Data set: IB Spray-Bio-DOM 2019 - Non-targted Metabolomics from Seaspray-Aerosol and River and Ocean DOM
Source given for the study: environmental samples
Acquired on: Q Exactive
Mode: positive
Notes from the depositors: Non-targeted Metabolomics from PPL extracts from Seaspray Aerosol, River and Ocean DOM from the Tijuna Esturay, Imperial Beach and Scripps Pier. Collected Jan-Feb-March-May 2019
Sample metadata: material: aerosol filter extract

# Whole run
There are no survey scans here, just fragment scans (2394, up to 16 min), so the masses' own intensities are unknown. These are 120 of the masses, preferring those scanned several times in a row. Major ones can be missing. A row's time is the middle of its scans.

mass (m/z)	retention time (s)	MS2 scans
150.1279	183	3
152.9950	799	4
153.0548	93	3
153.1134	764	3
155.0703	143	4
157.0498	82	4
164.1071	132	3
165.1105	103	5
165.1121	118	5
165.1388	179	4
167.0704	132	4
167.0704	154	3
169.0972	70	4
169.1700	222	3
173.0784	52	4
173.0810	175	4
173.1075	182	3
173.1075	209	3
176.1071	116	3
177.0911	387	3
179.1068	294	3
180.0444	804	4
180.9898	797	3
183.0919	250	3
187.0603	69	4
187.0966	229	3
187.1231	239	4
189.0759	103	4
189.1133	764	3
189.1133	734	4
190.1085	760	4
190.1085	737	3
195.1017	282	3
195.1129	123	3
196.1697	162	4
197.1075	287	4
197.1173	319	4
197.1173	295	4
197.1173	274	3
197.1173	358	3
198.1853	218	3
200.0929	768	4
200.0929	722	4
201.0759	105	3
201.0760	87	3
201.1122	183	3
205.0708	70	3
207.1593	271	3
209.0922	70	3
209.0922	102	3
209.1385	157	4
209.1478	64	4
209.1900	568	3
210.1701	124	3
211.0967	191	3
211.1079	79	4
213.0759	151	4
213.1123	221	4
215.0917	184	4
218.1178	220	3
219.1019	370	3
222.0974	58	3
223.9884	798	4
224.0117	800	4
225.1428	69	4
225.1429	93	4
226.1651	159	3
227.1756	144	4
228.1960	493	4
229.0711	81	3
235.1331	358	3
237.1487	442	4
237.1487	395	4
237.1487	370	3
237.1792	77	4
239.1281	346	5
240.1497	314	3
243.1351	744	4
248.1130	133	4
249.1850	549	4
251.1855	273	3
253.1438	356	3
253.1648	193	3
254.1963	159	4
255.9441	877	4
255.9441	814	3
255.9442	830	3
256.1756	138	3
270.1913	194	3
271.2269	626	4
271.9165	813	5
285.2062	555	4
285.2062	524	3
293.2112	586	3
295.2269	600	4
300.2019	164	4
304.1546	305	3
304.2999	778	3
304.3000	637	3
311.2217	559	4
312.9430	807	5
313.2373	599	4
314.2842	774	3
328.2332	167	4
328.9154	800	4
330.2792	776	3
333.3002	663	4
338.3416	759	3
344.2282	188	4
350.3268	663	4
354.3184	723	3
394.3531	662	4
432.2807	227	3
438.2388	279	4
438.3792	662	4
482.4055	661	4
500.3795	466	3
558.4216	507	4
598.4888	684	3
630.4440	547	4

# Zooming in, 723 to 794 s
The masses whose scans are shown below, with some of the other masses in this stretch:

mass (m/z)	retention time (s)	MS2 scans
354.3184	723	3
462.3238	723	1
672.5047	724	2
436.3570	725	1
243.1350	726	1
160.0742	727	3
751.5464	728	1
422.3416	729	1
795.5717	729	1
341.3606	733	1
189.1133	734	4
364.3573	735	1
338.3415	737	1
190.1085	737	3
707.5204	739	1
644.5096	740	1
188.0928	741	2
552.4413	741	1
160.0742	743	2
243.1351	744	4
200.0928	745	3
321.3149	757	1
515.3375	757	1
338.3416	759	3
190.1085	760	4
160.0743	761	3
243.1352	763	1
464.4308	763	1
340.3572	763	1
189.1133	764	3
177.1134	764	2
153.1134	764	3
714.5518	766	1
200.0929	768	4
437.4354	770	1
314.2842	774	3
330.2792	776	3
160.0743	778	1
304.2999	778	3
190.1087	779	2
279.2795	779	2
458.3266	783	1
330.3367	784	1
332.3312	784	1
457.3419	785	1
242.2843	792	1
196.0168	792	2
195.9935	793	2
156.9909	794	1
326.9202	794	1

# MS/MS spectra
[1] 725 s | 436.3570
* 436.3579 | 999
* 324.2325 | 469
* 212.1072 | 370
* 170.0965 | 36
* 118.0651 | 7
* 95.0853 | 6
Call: Composition C30H46NO+; not identified further. Confidence 1.00.
Peaks: 170.0965 = C12H12N+; 212.1072 = C14H14NO+; 324.2325 = C22H30NO+; 436.3579 = C30H46NO+ precursor

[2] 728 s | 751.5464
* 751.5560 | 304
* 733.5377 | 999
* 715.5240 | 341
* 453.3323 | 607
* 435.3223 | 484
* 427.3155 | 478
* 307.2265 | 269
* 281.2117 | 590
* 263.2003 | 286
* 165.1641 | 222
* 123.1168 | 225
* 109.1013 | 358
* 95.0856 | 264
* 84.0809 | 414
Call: Ion formula probably C42H75N2O9+. Confidence 0.77.
Peaks: 84.0809 = C5H10N+; 95.0856 = C7H11+; 109.1013 = C8H13+; 123.1168 = C9H15+; 165.1641 = C12H21+; 263.2003 = C17H27O2+; 281.2117 = C17H29O3+; 307.2265 = C19H31O3+; 435.3223 = C25H43N2O4+; 453.3323 = C25H45N2O5+; 715.5240 = C42H71N2O7+; 733.5377 = C42H73N2O8+; 751.5560 = C42H75N2O9+ precursor

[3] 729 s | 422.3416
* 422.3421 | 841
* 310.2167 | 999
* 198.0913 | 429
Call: Composition C29H44NO+; not identified further. Confidence 1.00.
Peaks: 198.0913 = C13H12NO+; 310.2167 = C21H28NO+; 422.3421 = C29H44NO+ precursor

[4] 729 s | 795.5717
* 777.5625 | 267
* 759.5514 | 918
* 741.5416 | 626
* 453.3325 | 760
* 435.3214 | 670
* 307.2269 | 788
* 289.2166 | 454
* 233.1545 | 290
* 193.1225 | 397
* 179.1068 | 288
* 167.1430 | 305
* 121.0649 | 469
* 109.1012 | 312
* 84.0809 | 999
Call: Neutral losses: H2O to 777.5625, 2 H2O to 759.5514, 3 H2O to 741.5416. Low-mass fragments fit 167.1430 C11H19O+, 121.0649 C8H9O+, 109.1012 C8H13+, 84.0809 C5H10N+.

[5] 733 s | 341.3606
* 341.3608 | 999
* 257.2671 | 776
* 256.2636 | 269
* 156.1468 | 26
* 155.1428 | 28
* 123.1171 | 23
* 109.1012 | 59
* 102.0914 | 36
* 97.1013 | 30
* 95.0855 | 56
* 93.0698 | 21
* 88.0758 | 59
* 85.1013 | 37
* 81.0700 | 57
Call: Low-mass fragments fit 109.1012 C8H13+, 95.0855 C7H11+, 88.0758 C4H10NO+, 81.0700 C6H9+.

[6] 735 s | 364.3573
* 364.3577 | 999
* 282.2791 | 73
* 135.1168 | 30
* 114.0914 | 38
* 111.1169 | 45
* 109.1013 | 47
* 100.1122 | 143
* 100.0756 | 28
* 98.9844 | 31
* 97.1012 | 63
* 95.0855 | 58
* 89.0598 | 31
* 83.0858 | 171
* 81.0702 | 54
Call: Ion C24H46NO+, likely [M+H]+ of C24H45NO; structure open. Confidence 0.86.
Peaks: 81.0702 = C6H9+; 83.0858 = C6H11+; 95.0855 = C7H11+; 97.1012 = C7H13+; 100.0756 = C5H10NO+; 100.1122 = C6H14N+; 109.1013 = C8H13+; 111.1169 = C8H15+; 114.0914 = C6H12NO+; 135.1168 = C10H15+; 282.2791 = C18H36NO+; 364.3577 = C24H46NO+ precursor

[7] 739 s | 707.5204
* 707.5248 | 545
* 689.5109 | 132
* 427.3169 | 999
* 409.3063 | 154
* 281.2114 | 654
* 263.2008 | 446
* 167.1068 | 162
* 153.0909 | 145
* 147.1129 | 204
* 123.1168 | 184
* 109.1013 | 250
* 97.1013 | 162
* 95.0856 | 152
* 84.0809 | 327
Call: Ion C40H71N2O8+, likely [M+H]+ of C40H70N2O8; structure open. Confidence 0.81.
Peaks: 84.0809 = C5H10N+; 95.0856 = C7H11+; 97.1013 = C7H13+; 109.1013 = C8H13+; 123.1168 = C9H15+; 147.1129 = C6H15N2O2+; 153.0909 = C9H13O2+; 167.1068 = C10H15O2+; 263.2008 = C17H27O2+; 281.2114 = C17H29O3+; 409.3063 = C23H41N2O4+; 427.3169 = C23H43N2O5+; 689.5109 = C40H69N2O7+; 707.5248 = C40H71N2O8+ precursor

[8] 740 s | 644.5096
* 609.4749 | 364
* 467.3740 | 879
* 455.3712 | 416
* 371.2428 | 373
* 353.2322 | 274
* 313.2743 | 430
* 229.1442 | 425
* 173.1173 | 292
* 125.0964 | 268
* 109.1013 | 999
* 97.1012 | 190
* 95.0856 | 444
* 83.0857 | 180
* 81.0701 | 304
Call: Ion formula probably C36H70NO8+.
Peaks: 81.0701 = C6H9+; 83.0857 = C6H11+; 95.0856 = C7H11+; 97.1012 = C7H13+; 109.1013 = C8H13+; 125.0964 = C8H13O+; 173.1173 = C9H17O3+; 229.1442 = C12H21O4+; 313.2743 = C19H37O3+; 353.2322 = C20H33O5+; 371.2428 = C20H35O6+; 467.3740 = C28H51O5+

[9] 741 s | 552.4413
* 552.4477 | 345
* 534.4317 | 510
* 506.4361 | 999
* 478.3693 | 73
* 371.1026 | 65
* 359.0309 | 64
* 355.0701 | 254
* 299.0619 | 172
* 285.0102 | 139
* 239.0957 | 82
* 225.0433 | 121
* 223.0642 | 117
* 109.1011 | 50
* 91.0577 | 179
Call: Ion formula probably C36H58NO3+. Confidence 0.87.
Peaks: 109.1011 = C8H13+; 478.3693 = C32H48NO2+; 506.4361 = C35H56NO+; 534.4317 = C36H56NO2+; 552.4477 = C36H58NO3+ precursor

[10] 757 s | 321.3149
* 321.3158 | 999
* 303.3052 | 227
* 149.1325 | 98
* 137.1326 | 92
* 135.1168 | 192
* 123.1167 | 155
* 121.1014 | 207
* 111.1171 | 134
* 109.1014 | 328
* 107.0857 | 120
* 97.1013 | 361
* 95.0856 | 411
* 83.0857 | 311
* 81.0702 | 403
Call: Composition C22H41O+; not identified further. Confidence 1.00. Likely class: Fatty Acyls.
Peaks: 81.0702 = C6H9+; 83.0857 = C6H11+; 95.0856 = C7H11+; 97.1013 = C7H13+; 107.0857 = C8H11+; 109.1014 = C8H13+; 111.1171 = C8H15+; 123.1167 = C9H15+; 135.1168 = C10H15+; 137.1326 = C10H17+; 149.1325 = C11H17+; 303.3052 = C22H39+; 321.3158 = C22H41O+ precursor

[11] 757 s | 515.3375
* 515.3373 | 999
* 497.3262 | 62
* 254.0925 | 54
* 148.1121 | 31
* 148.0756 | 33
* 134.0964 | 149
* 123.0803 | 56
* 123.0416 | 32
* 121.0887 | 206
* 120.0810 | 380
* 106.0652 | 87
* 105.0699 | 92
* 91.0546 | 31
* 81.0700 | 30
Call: [M+H]+ of C32H42N4O2; a weak lead is CCCCCCCCCCCCc1ccc(NN=c2c(=O)ccc(=NNc3ccc(C)cc3C)c2=O)cc1 or something close to it. Confidence 0.51.
Peaks: 81.0700 = C6H9+; 91.0546 = C7H7+; 105.0699 = C8H9+; 106.0652 = C7H8N+; 120.0810 = C8H10N+; 134.0964 = C9H12N+; 148.0756 = C9H10NO+; 148.1121 = C10H14N+; 254.0925 = C14H12N3O2+; 515.3373 = C32H43N4O2+ precursor

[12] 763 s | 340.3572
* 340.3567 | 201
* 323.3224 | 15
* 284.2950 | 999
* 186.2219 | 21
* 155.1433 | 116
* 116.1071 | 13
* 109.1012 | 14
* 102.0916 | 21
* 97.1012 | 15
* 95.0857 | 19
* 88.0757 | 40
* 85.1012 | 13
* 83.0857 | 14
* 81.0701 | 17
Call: [M+H]+ of C22H45NO; a weak lead is N-butyloctadecanamide, CCCCCCCCCCCCCCCCCC(=O)NCCCC or something close to it. Confidence 0.50.
Ranked candidates for C22H45NO [M+H]+: N-butyloctadecanamide, CCCCCCCCCCCCCCCCCC(=O)NCCCC (12%); other (88%)
Peaks: 88.0757 = C4H10NO+; 155.1433 = C10H19O+; 284.2950 = C18H38NO+; 340.3567 = C22H46NO+ precursor

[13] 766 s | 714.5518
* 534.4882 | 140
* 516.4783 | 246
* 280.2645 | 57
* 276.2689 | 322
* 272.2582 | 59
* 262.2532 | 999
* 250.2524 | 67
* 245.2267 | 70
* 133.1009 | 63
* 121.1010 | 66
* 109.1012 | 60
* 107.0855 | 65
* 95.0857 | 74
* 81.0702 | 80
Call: A weak lead: HexCer 34:2;O3, C40H75NO9, [M+H]+. Confidence 0.61.
Peaks: 81.0702 = C6H9+; 95.0857 = C7H11+; 107.0855 = C8H11+; 109.1012 = C8H13+; 245.2267 = C18H29+; 250.2524 = C17H32N+; 262.2532 = C18H32N+; 272.2582 = C16H34NO2+; 276.2689 = C19H34N+; 280.2645 = C18H34NO+; 516.4783 = C34H62NO2+; 534.4882 = C34H64NO3+

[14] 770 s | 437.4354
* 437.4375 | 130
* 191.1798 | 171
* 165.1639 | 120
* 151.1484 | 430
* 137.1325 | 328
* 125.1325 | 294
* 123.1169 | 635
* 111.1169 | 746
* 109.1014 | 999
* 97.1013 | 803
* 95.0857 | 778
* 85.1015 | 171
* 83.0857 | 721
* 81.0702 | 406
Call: Composition C29H57O2+; not identified further. Confidence 0.96.
Peaks: 81.0702 = C6H9+; 83.0857 = C6H11+; 85.1015 = C6H13+; 95.0857 = C7H11+; 97.1013 = C7H13+; 109.1014 = C8H13+; 111.1169 = C8H15+; 123.1169 = C9H15+; 125.1325 = C9H17+; 137.1325 = C10H17+; 151.1484 = C11H19+; 165.1639 = C12H21+; 191.1798 = C14H23+; 437.4375 = C29H57O2+ precursor

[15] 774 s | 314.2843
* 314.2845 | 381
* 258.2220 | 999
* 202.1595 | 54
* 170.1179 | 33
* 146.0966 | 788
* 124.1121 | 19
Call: Composition C22H36N+; not identified further. Confidence 0.99.
Peaks: 146.0966 = C10H12N+; 202.1595 = C14H20N+; 258.2220 = C18H28N+; 314.2845 = C22H36N+ precursor

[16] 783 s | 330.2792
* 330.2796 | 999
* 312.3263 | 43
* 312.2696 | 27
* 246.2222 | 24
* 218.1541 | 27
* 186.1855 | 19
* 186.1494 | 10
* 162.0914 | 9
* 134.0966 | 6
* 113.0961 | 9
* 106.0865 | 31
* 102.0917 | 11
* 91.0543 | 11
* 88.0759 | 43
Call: Composition C22H36NO+; not identified further. Confidence 0.95.
Peaks: 88.0759 = C4H10NO+; 91.0543 = C7H7+; 102.0917 = C5H12NO+; 113.0961 = C7H13O+; 134.0966 = C9H12N+; 162.0914 = C10H12NO+; 186.1855 = C11H24NO+; 218.1541 = C14H20NO+; 246.2222 = C17H28N+; 312.2696 = C22H34N+; 330.2796 = C22H36NO+ precursor

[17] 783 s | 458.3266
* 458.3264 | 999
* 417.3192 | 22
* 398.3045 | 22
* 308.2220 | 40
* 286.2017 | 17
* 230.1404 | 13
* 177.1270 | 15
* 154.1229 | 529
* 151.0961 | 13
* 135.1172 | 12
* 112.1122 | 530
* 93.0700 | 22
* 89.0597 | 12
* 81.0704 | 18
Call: Ion C28H44NO4+, likely [M+H]+ of C28H43NO4; structure open. Confidence 0.71.
Peaks: 93.0700 = C7H9+; 112.1122 = C7H14N+; 154.1229 = C9H16NO+; 308.2220 = C18H30NO3+; 398.3045 = C26H40NO2+; 458.3264 = C28H44NO4+ precursor

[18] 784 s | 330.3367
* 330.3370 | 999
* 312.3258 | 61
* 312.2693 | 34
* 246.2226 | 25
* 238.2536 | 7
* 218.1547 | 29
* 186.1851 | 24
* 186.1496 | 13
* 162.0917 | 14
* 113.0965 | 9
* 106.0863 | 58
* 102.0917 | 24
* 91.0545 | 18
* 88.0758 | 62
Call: Composition C20H44NO2+; not identified further. Confidence 0.98.
Ranked candidates for C20H43NO2 [M+H]+: 2-[hexadecyl(2-hydroxyethyl)amino]ethanol, CCCCCCCCCCCCCCCCN(CCO)CCO (14%); other (86%)
Peaks: 88.0758 = C4H10NO+; 102.0917 = C5H12NO+; 106.0863 = C4H12NO2+; 113.0965 = C7H13O+; 186.1851 = C11H24NO+; 312.3258 = C20H42NO+; 330.3370 = C20H44NO2+ precursor

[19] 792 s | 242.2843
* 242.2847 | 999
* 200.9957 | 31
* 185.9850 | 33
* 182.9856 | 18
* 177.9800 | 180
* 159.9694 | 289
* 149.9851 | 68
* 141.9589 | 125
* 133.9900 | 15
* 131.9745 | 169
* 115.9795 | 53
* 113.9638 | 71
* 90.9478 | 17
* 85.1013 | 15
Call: Ion formula probably C16H36N+. The call may need more than this one scan.

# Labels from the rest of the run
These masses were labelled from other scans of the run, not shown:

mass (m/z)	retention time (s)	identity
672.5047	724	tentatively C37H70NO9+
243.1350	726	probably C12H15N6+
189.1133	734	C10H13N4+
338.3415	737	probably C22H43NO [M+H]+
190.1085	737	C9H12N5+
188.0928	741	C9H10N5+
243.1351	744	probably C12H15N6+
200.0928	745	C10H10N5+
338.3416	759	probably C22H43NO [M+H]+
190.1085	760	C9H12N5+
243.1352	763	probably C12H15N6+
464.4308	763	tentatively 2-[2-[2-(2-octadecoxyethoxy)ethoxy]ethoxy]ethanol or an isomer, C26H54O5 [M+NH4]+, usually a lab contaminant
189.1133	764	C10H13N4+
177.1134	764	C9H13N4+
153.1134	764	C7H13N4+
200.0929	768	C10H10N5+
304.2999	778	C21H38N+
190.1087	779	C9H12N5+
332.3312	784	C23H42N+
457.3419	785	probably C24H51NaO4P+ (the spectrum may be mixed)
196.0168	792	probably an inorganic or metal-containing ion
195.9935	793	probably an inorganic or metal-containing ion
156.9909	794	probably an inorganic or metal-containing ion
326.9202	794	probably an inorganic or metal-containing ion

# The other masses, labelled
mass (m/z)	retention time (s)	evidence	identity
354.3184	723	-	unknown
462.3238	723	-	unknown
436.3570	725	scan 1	C30H46NO+
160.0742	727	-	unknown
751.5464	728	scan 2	tentatively C42H75N2O9+
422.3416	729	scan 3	C29H44NO+
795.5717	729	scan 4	unknown
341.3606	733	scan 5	unknown
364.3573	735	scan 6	probably C24H45NO [M+H]+
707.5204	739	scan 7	probably C40H70N2O8 [M+H]+
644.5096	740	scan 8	tentatively C36H70NO8+
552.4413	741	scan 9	tentatively C36H58NO3+
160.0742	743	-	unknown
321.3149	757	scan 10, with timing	probably [M+H-NH3]+ of the molecule that gives 338.3416 (C22H43NO)
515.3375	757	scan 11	tentatively CCCCCCCCCCCCc1ccc(NN=c2c(=O)ccc(=NNc3ccc(C)cc3C)c2=O)cc1 or an isomer, C32H42N4O2 [M+H]+, usually a lab contaminant
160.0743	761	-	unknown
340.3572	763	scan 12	tentatively N-butyloctadecanamide or an isomer, C22H45NO [M+H]+
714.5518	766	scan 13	tentatively HexCer 34:2;O3, C40H75NO9 [M+H]+
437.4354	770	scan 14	C29H57O2+
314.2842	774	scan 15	C22H36N+
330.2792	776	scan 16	C22H36NO+
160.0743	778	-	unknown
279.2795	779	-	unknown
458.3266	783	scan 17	probably C28H43NO4 [M+H]+
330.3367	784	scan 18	C20H44NO2+
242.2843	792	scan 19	tentatively C16H36N+

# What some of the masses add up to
- At 759 s, 2 masses probably come from one molecule, C22H43NO: 338.3416 [M+H]+ and 321.3149 [M+H-NH3]+.